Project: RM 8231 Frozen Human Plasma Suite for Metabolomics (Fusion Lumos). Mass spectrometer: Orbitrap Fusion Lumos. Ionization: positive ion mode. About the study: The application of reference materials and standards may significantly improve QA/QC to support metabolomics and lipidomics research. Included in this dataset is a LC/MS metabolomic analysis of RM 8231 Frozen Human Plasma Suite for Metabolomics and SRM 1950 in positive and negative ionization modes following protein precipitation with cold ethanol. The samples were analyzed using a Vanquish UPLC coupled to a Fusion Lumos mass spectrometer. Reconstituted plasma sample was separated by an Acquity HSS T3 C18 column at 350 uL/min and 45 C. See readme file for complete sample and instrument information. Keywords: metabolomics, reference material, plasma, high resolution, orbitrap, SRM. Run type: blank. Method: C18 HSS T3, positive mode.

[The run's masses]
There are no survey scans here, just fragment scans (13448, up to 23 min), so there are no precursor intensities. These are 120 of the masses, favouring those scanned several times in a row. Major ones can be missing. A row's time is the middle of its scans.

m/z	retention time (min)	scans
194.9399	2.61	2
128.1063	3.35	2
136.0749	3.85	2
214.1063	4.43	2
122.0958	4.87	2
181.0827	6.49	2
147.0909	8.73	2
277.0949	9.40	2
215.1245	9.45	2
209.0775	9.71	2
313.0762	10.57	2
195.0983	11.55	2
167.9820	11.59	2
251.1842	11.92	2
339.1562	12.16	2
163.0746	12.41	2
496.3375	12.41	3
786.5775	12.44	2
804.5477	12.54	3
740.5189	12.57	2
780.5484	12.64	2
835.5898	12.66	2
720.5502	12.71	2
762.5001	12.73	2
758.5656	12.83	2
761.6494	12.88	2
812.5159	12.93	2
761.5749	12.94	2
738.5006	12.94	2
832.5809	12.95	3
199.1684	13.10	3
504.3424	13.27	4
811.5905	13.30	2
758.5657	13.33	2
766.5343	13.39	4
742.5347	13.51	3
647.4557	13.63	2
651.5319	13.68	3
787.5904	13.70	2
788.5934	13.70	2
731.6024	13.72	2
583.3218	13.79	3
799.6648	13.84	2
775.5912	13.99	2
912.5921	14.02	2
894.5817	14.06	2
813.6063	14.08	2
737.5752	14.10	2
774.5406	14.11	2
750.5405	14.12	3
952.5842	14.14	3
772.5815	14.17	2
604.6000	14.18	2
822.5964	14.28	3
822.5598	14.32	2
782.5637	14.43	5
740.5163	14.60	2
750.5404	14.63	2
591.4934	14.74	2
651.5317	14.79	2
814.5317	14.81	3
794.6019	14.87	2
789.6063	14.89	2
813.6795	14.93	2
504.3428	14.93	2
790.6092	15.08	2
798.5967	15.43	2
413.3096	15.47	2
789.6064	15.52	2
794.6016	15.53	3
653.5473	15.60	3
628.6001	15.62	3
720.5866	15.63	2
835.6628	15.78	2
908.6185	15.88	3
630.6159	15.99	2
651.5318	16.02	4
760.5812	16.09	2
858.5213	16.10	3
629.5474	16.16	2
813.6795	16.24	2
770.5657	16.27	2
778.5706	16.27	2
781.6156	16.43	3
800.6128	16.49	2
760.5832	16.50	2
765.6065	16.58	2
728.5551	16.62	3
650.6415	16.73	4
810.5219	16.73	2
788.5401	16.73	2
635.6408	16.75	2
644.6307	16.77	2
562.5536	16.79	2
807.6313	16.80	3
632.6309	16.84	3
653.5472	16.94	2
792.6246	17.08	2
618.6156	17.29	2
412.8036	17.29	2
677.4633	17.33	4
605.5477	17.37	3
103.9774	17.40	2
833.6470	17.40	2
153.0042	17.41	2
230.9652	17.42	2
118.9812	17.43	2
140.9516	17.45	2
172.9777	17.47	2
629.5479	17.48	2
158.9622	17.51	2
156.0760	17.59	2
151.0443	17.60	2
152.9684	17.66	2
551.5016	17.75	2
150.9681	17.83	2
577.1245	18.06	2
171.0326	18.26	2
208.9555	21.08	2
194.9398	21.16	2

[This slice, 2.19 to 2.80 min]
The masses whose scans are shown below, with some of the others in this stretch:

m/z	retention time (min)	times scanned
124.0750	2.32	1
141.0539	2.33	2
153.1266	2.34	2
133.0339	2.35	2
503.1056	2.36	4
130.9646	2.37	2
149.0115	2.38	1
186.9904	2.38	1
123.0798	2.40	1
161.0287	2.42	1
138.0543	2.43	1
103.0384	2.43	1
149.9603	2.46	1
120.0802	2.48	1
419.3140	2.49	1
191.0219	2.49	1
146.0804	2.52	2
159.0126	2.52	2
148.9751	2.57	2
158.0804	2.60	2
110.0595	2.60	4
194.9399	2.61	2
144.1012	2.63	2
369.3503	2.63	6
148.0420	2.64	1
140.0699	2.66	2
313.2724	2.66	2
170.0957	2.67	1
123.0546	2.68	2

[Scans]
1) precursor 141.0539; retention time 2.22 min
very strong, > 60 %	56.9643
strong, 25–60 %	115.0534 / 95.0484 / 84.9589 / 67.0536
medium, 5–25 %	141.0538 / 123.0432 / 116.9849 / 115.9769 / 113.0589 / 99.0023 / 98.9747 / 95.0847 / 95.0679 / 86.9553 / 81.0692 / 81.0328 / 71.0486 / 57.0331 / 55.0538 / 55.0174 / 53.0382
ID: Tentative composition C7H9O3+.

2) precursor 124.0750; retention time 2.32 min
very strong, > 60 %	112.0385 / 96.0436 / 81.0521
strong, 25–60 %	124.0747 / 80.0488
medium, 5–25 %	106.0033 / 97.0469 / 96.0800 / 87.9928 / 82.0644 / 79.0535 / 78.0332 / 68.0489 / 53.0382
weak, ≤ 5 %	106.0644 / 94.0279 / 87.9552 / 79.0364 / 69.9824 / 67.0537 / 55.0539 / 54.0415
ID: Ion C7H10NO+, likely [M+H]+ of C7H9NO; structure open.

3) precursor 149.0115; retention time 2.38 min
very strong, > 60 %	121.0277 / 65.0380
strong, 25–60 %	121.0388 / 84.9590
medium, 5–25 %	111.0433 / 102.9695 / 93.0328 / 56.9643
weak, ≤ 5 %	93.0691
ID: No confident formula. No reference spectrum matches.

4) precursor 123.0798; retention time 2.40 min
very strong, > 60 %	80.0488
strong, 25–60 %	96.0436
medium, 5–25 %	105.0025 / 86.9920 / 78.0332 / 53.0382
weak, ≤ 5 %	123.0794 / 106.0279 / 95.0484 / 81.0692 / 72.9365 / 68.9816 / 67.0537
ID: Tentative composition C8H11O+. Another ion of the same compound would help confirm this. Some main peaks are unassigned, so the spectrum may be mixed.

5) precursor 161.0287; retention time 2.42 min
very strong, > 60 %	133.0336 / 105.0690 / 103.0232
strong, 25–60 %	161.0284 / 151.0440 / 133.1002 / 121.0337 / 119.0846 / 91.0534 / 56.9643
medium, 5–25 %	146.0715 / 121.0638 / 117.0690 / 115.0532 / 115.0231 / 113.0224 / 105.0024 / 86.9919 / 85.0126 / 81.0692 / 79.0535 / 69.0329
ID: Mass differences fit CO to 133.0336, CH2O2 to 115.0231. Small ions: 115.0532 C9H7+. No confident formula. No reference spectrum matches.

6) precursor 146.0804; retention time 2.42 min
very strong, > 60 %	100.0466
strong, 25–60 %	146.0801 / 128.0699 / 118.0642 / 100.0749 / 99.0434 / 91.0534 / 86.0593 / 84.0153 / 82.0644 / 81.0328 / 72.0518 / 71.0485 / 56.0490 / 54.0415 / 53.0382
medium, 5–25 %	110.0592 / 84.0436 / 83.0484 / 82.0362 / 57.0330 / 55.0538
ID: Ion C6H12NO3+, likely [M+H]+ of C6H11NO3; structure open. Estimated probability 0.85.
Peak formulas, by exact mass:
- 53.0382 C4H5+ loss of C2H7NO3
- 55.0538 C4H7+ loss of C2H5NO3
- 56.0490 C3H6N+ loss of C3H6O3
- 57.0330 C3H5O+ loss of C3H7NO2
- 71.0485 C4H7O+ loss of C2H5NO2
- 81.0328 C5H5O+
- 82.0644 C5H8N+ loss of CH2O2 + H2O
- 83.0484 C5H7O+ loss of CH5NO2
- 84.0436 C4H6NO+ loss of C2H6O2
- 86.0593 C4H8NO+ loss of C2H4O2
- 99.0434 C5H7O2+ loss of CH5NO
- 100.0749 C5H10NO+ loss of CH2O2
- 110.0592 C6H8NO+ loss of 2 H2O
- 128.0699 C6H10NO2+ loss of H2O
- 146.0801 C6H12NO3+ precursor

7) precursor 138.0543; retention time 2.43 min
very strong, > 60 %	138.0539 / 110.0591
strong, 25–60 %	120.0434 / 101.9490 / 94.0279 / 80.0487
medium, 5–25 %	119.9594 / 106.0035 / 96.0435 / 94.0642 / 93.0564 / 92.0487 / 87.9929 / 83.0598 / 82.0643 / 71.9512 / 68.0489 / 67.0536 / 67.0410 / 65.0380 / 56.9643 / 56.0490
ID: [M+H-H2O]+ of C7H9NO3; a weak lead is 1-(2-hydroxyethyl)pyrrole-2-carboxylic acid, O=C(O)c1cccn1CCO or something close to it. Estimated probability 0.51.
Peak formulas, by exact mass:
- 56.0490 C3H6N+ loss of C4H2O2
- 65.0380 C5H5+ loss of C2H3NO2
- 67.0536 C5H7+ loss of C2HNO2
- 68.0489 C4H6N+ loss of C3H2O2
- 80.0487 C5H6N+ loss of C2H2O2
- 82.0643 C5H8N+ loss of C2O2
- 92.0487 C6H6N+ loss of CH2O2
- 94.0279 C5H4NO+ loss of C2H4O
- 94.0642 C6H8N+ loss of CO2
- 96.0435 C5H6NO+ loss of C2H2O
- 110.0591 C6H8NO+ loss of CO
- 120.0434 C7H6NO+ loss of H2O
- 138.0539 C7H8NO2+ precursor
Chance of each structure:
- 1-(2-hydroxyethyl)pyrrole-2-carboxylic acid, O=C(O)c1cccn1CCO as [M+H-H2O]+ (27%)
- 4,5-dihydro-1H-pyrano[3,4-b]pyrrol-7-one, O=C1OCCc2cc[nH]c21 as [M+H]+ (3%)
- other (70%)

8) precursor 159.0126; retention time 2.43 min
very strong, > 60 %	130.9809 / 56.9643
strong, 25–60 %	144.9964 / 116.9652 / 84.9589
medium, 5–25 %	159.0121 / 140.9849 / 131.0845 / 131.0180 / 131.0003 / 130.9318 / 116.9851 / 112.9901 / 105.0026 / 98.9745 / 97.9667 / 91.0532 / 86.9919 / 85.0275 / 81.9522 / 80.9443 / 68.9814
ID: Mass differences fit CO to 131.0180, C2H4 to 130.9809, C3H6 to 116.9652. No confident formula. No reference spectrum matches.

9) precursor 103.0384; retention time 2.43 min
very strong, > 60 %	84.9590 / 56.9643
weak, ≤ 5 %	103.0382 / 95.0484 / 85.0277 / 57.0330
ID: Composition C4H7O3+; not identified further. May be an in-source fragment. Some main peaks are unassigned, so the spectrum may be mixed.

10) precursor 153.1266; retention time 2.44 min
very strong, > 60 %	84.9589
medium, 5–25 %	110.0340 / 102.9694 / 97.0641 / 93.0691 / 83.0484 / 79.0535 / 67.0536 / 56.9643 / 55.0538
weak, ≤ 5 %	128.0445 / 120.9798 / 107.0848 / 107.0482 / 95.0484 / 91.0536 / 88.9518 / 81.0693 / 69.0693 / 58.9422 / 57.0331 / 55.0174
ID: Ion C10H17O+, likely [M+H]+ of C10H16O; structure open. Some main peaks are unassigned, so the spectrum may be mixed.

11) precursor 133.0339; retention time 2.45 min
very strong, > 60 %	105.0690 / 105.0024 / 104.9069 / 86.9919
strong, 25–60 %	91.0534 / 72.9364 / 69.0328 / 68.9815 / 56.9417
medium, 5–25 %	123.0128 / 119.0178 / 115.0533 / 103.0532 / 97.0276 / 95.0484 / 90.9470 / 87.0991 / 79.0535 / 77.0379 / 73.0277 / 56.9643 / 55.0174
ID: Likely magnesium adduct ion: MgC3H9O4+. Estimated probability 0.97.

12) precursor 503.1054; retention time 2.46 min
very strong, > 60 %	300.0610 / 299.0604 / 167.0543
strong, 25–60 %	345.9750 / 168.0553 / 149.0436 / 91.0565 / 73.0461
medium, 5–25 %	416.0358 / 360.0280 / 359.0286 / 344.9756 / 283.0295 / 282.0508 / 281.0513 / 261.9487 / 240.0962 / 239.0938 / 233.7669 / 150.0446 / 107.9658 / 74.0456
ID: Reads as siloxane background ion. Estimated probability 0.95.

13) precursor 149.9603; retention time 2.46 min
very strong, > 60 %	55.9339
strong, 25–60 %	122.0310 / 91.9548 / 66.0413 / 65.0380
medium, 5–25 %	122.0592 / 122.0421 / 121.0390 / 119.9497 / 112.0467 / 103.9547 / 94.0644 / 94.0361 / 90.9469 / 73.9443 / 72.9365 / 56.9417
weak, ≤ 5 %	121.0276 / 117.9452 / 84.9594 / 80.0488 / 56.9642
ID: Likely iron adduct ion: FeC2H6O4+. Estimated probability 0.97.

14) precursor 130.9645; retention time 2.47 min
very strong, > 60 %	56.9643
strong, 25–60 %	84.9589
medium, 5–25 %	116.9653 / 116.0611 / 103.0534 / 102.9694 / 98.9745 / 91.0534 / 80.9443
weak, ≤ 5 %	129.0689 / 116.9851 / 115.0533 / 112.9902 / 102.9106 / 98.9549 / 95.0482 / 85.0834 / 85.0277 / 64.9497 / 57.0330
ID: Mass differences fit CH2O2 to 84.9589, C2H2O3 to 56.9643. No confident formula. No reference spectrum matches.

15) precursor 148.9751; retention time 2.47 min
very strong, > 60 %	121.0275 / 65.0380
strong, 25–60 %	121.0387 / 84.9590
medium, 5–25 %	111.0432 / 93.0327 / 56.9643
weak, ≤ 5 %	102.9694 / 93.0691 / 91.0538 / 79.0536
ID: Mass differences fit CH2O2 + H2O to 84.9590. No confident formula. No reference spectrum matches.

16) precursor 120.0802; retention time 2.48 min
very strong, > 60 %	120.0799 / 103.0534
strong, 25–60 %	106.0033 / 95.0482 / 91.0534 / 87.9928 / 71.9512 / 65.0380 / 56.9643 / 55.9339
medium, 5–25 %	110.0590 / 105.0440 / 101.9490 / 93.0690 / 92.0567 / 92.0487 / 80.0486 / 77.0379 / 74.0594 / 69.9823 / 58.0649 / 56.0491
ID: Composition C8H10N+; not identified further.

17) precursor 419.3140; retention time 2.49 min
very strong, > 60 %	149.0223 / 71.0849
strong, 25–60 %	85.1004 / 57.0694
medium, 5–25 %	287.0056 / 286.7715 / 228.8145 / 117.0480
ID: Ranked ion formulas (unconfirmed): C26H43O4+ 0.86. If right, neutral C26H42O4, [M+H]+. Under C26H43O4+: fragment formulas: 149.0223 C8H5O3+, 85.1004 C6H13+, 71.0849 C5H11+, 57.0694 C4H9+. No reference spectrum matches.

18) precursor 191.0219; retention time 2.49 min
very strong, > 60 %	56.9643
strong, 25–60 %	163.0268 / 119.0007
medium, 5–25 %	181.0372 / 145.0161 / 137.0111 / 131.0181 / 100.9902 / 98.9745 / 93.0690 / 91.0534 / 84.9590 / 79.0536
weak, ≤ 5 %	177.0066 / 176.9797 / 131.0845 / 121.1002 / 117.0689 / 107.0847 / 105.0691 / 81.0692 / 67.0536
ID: Likely calcium adduct ion: CaC5H11O5+. Estimated probability 0.77.

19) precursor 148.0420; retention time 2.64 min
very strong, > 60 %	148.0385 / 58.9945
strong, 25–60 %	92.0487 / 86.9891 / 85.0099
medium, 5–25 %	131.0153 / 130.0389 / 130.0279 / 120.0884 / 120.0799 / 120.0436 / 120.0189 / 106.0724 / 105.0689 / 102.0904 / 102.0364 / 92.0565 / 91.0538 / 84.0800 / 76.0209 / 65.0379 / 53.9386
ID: Mass differences fit NH3 to 131.0153, CH2O2 to 102.0364. Ranked ion formulas (unconfirmed): C5H10NO2S+ 0.80. Under C5H10NO2S+: assigned product ions: 131.0153 C5H7O2S+, 102.0364 C4H8NS+, 86.9891 C3H3OS+, 85.0099 C4H5S+, 84.0800 C5H10N+, 76.0209 C2H6NS+, 65.0379 C5H5+, 58.9945 C2H3S+. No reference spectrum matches.

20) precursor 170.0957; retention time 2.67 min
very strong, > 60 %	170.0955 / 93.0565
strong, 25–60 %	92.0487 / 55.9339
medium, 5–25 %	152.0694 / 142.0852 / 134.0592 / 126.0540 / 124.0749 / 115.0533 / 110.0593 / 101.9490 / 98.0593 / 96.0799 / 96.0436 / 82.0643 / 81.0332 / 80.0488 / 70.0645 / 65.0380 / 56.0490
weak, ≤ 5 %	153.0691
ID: Composition C12H12N+; not identified further. Estimated probability 1.00. Likely class: Benzene and substituted derivatives.
Peak formulas, by exact mass:
- 56.0490 C3H6N+ loss of C9H6
- 65.0380 C5H5+ loss of C7H7N
- 70.0645 C4H8N+ loss of C8H4
- 80.0488 C5H6N+ loss of C7H6
- 82.0643 C5H8N+ loss of C7H4
- 92.0487 C6H6N+ loss of C6H6
- 93.0565 C6H7N+•
- 115.0533 C9H7+ loss of C3H5N
- 153.0691 C12H9+ loss of NH3
- 170.0955 C12H12N+ precursor

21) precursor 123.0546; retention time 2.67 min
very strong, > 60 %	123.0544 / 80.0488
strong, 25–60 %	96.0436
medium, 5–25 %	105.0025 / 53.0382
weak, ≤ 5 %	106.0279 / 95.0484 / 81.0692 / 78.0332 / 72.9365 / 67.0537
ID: Level 2: Nicotinamide | C6H6N2O | [M+H]+ | O=C(N)c1cccnc1.
Peak formulas, by exact mass:
- 53.0382 C4H5+ loss of C2H2N2O
- 78.0332 C5H4N+ loss of CH3NO
- 80.0488 C5H6N+ loss of HNCO
- 96.0436 C5H6NO+ loss of HCN
- 106.0279 C6H4NO+ loss of NH3
- 123.0544 C6H7N2O+ precursor

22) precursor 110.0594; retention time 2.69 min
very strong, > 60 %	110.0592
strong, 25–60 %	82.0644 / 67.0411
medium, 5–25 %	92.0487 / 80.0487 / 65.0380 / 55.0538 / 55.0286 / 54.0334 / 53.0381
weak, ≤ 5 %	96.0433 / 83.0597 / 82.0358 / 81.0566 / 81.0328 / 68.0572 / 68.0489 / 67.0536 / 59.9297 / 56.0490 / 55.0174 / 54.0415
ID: Composition C6H8NO+; not identified further. Estimated probability 1.00.
Peak formulas, by exact mass:
- 53.0381 C4H5+ loss of C2H3NO
- 54.0334 C3H4N+ loss of C3H4O
- 55.0174 C3H3O+ loss of C3H5N
- 55.0538 C4H7+ loss of C2HNO
- 56.0490 C3H6N+ loss of C3H2O
- 65.0380 C5H5+ loss of CH3NO
- 67.0536 C5H7+ loss of HNCO
- 68.0489 C4H6N+ loss of C2H2O
- 80.0487 C5H6N+ loss of CH2O
- 82.0644 C5H8N+ loss of CO
- 92.0487 C6H6N+ loss of H2O
- 110.0592 C6H8NO+ precursor

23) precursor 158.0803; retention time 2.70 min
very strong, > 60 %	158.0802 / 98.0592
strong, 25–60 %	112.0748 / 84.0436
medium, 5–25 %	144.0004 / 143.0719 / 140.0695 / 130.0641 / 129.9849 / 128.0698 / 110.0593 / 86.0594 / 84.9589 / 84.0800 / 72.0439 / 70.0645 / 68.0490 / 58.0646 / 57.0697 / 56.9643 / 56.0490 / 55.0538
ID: Ion C7H12NO3+, likely [M+H]+ of C7H11NO3; structure open. Estimated probability 0.70.
Peak formulas, by exact mass:
- 55.0538 C4H7+ loss of C3H5NO3
- 56.0490 C3H6N+ loss of C4H6O3
- 57.0697 C4H9+ loss of C3H3NO3
- 58.0646 C3H8N+ loss of C4H4O3
- 68.0490 C4H6N+ loss of C3H6O3
- 70.0645 C4H8N+ loss of C3H4O3
- 72.0439 C3H6NO+ loss of C4H6O2
- 84.0436 C4H6NO+ loss of C3H6O2
- 84.0800 C5H10N+ loss of C2H2O3
- 86.0594 C4H8NO+ loss of C3H4O2
- 98.0592 C5H8NO+ loss of C2H4O2
- 110.0593 C6H8NO+ loss of CH4O2
- 112.0748 C6H10NO+ loss of CH2O2
- 128.0698 C6H10NO2+ loss of CH2O
- 140.0695 C7H10NO2+ loss of H2O
- 158.0802 C7H12NO3+ precursor
Chance of each structure for C7H13NO4 [M+H-H2O]+:
- Calistegin B2, OC1C2CCC(O)(N2)C(O)C1O (14%)
- other (86%)

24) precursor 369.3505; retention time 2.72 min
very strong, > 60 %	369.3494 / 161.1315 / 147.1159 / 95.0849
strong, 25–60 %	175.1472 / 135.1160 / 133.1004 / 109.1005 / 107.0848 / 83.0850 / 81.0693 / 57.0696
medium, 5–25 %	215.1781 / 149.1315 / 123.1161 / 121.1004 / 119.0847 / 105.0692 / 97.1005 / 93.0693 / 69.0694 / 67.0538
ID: Composition C27H45+; not identified further. Estimated probability 1.00. Likely class: Steroids and steroid derivatives.
Peak formulas, by exact mass:
- 57.0696 C4H9+
- 67.0538 C5H7+
- 69.0694 C5H9+
- 81.0693 C6H9+
- 83.0850 C6H11+
- 93.0693 C7H9+
- 95.0849 C7H11+
- 97.1005 C7H13+
- 105.0692 C8H9+
- 107.0848 C8H11+
- 109.1005 C8H13+
- 119.0847 C9H11+
- 121.1004 C9H13+
- 123.1161 C9H15+
- 133.1004 C10H13+
- 135.1160 C10H15+
- 147.1159 C11H15+
- 149.1315 C11H17+
- 161.1315 C12H17+
- 175.1472 C13H19+ loss of C14H26
- 215.1781 C16H23+ loss of C11H22
- 369.3494 C27H45+ precursor

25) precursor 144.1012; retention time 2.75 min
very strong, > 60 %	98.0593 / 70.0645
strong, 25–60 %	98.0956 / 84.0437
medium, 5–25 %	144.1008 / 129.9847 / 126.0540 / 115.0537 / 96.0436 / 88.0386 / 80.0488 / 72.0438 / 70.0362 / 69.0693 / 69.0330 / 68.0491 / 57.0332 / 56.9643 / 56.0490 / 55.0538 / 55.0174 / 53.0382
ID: Composition C7H14NO2+; not identified further. Estimated probability 0.99.
Peak formulas, by exact mass:
- 53.0382 C4H5+ loss of C3H9NO2
- 55.0174 C3H3O+ loss of C4H11NO
- 55.0538 C4H7+ loss of C3H7NO2
- 56.0490 C3H6N+ loss of C4H8O2
- 57.0332 C3H5O+ loss of C4H9NO
- 68.0491 C4H6N+ loss of C3H8O2
- 69.0330 C4H5O+ loss of C3H9NO
- 69.0693 C5H9+ loss of C2H5NO2
- 70.0645 C4H8N+ loss of C3H6O2
- 72.0438 C3H6NO+ loss of C4H8O
- 80.0488 C5H6N+
- 84.0437 C4H6NO+ loss of C3H8O
- 88.0386 C3H6NO2+ loss of C4H8
- 96.0436 C5H6NO+
- 98.0593 C5H8NO+ loss of C2H6O
- 98.0956 C6H12N+ loss of CH2O2
- 144.1008 C7H14NO2+ precursor

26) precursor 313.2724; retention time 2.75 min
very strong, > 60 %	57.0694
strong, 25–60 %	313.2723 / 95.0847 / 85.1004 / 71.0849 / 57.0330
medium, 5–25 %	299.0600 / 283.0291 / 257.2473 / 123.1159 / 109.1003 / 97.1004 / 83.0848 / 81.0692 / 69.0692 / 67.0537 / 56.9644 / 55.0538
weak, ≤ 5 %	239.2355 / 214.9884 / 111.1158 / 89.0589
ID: [M+H-H2O]+ of MG 16:0, C19H38O4. Estimated probability 0.92.
Peak formulas, by exact mass:
- 55.0538 C4H7+
- 57.0330 C3H5O+
- 57.0694 C4H9+
- 67.0537 C5H7+
- 69.0692 C5H9+
- 71.0849 C5H11+
- 81.0692 C6H9+
- 83.0848 C6H11+
- 85.1004 C6H13+
- 95.0847 C7H11+
- 97.1004 C7H13+
- 109.1003 C8H13+
- 123.1159 C9H15+ loss of C10H22O3
- 313.2723 C19H37O3+ precursor

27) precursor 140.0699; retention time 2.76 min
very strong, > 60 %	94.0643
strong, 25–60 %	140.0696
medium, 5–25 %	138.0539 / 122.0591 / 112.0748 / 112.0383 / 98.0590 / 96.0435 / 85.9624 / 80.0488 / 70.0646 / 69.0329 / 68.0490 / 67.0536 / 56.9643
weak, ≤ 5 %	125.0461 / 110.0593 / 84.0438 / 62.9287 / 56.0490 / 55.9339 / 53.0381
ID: Composition C7H10NO2+; not identified further. Estimated probability 1.00.
Peak formulas, by exact mass:
- 53.0381 C4H5+ loss of C3H5NO2
- 56.0490 C3H6N+ loss of C4H4O2
- 67.0536 C5H7+ loss of C2H3NO2
- 68.0490 C4H6N+ loss of C3H4O2
- 69.0329 C4H5O+ loss of C3H5NO
- 70.0646 C4H8N+ loss of C3H2O2
- 80.0488 C5H6N+ loss of C2H4O2
- 94.0643 C6H8N+ loss of CH2O2
- 96.0435 C5H6NO+ loss of C2H4O
- 98.0590 C5H8NO+ loss of C2H2O
- 110.0593 C6H8NO+ loss of CH2O
- 112.0383 C5H6NO2+ loss of C2H4
- 112.0748 C6H10NO+ loss of CO
- 122.0591 C7H8NO+ loss of H2O
- 140.0696 C7H10NO2+ precursor

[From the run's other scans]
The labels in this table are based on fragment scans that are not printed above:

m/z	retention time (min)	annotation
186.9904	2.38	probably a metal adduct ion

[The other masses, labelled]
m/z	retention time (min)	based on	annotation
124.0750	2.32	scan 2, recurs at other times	probably C7H9NO [M+H]+ (perhaps background, or a peak's tail)
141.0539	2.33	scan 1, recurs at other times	tentatively C7H9O3+ (perhaps background, or a peak's tail)
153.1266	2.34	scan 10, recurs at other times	probably C10H16O [M+H]+ (the spectrum may be mixed) (perhaps background, or a peak's tail)
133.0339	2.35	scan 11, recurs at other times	probably a magnesium adduct ion (perhaps background, or a peak's tail)
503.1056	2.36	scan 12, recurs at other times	probably a siloxane background ion (perhaps background, or a peak's tail)
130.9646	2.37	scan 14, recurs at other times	unknown (perhaps background, or a peak's tail)
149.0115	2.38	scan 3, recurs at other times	unknown (perhaps background, or a peak's tail)
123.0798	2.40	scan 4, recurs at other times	tentatively C8H11O+ (the spectrum may be mixed) (perhaps background, or a peak's tail)
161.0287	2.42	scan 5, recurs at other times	unknown (perhaps background, or a peak's tail)
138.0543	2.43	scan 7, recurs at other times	tentatively 1-(2-hydroxyethyl)pyrrole-2-carboxylic acid or an isomer, C7H9NO3 [M+H-H2O]+ (perhaps background, or a peak's tail)
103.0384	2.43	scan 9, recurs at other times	probably C4H7O3+ (the spectrum may be mixed) (perhaps background, or a peak's tail)
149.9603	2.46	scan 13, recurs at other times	probably an iron adduct ion (perhaps background, or a peak's tail)
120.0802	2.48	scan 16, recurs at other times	probably C8H10N+ (perhaps background, or a peak's tail)
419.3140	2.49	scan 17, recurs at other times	unknown (perhaps background, or a peak's tail)
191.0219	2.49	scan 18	probably a calcium adduct ion
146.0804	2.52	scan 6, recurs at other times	probably C6H11NO3 [M+H]+ (perhaps background, or a peak's tail)
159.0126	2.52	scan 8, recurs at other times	unknown (perhaps background, or a peak's tail)
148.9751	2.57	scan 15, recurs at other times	unknown (perhaps background, or a peak's tail)
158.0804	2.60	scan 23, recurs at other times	probably C7H11NO3 [M+H]+ (perhaps background, or a peak's tail)
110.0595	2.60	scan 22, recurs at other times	C6H8NO+ (perhaps background, or a peak's tail)
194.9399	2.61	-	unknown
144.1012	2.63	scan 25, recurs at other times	C7H14NO2+ (perhaps background, or a peak's tail)
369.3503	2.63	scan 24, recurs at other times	C27H45+ (perhaps background, or a peak's tail)
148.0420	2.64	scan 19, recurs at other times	unknown (perhaps background, or a peak's tail)
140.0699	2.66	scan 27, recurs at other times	C7H10NO2+ (perhaps background, or a peak's tail)
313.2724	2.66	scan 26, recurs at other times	MG 16:0, C19H38O4 [M+H-H2O]+ (perhaps background, or a peak's tail)
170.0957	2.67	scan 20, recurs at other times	C12H12N+ (perhaps background, or a peak's tail)
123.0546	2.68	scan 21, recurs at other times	putatively Nicotinamide, C6H6N2O [M+H]+ (perhaps background, or a peak's tail)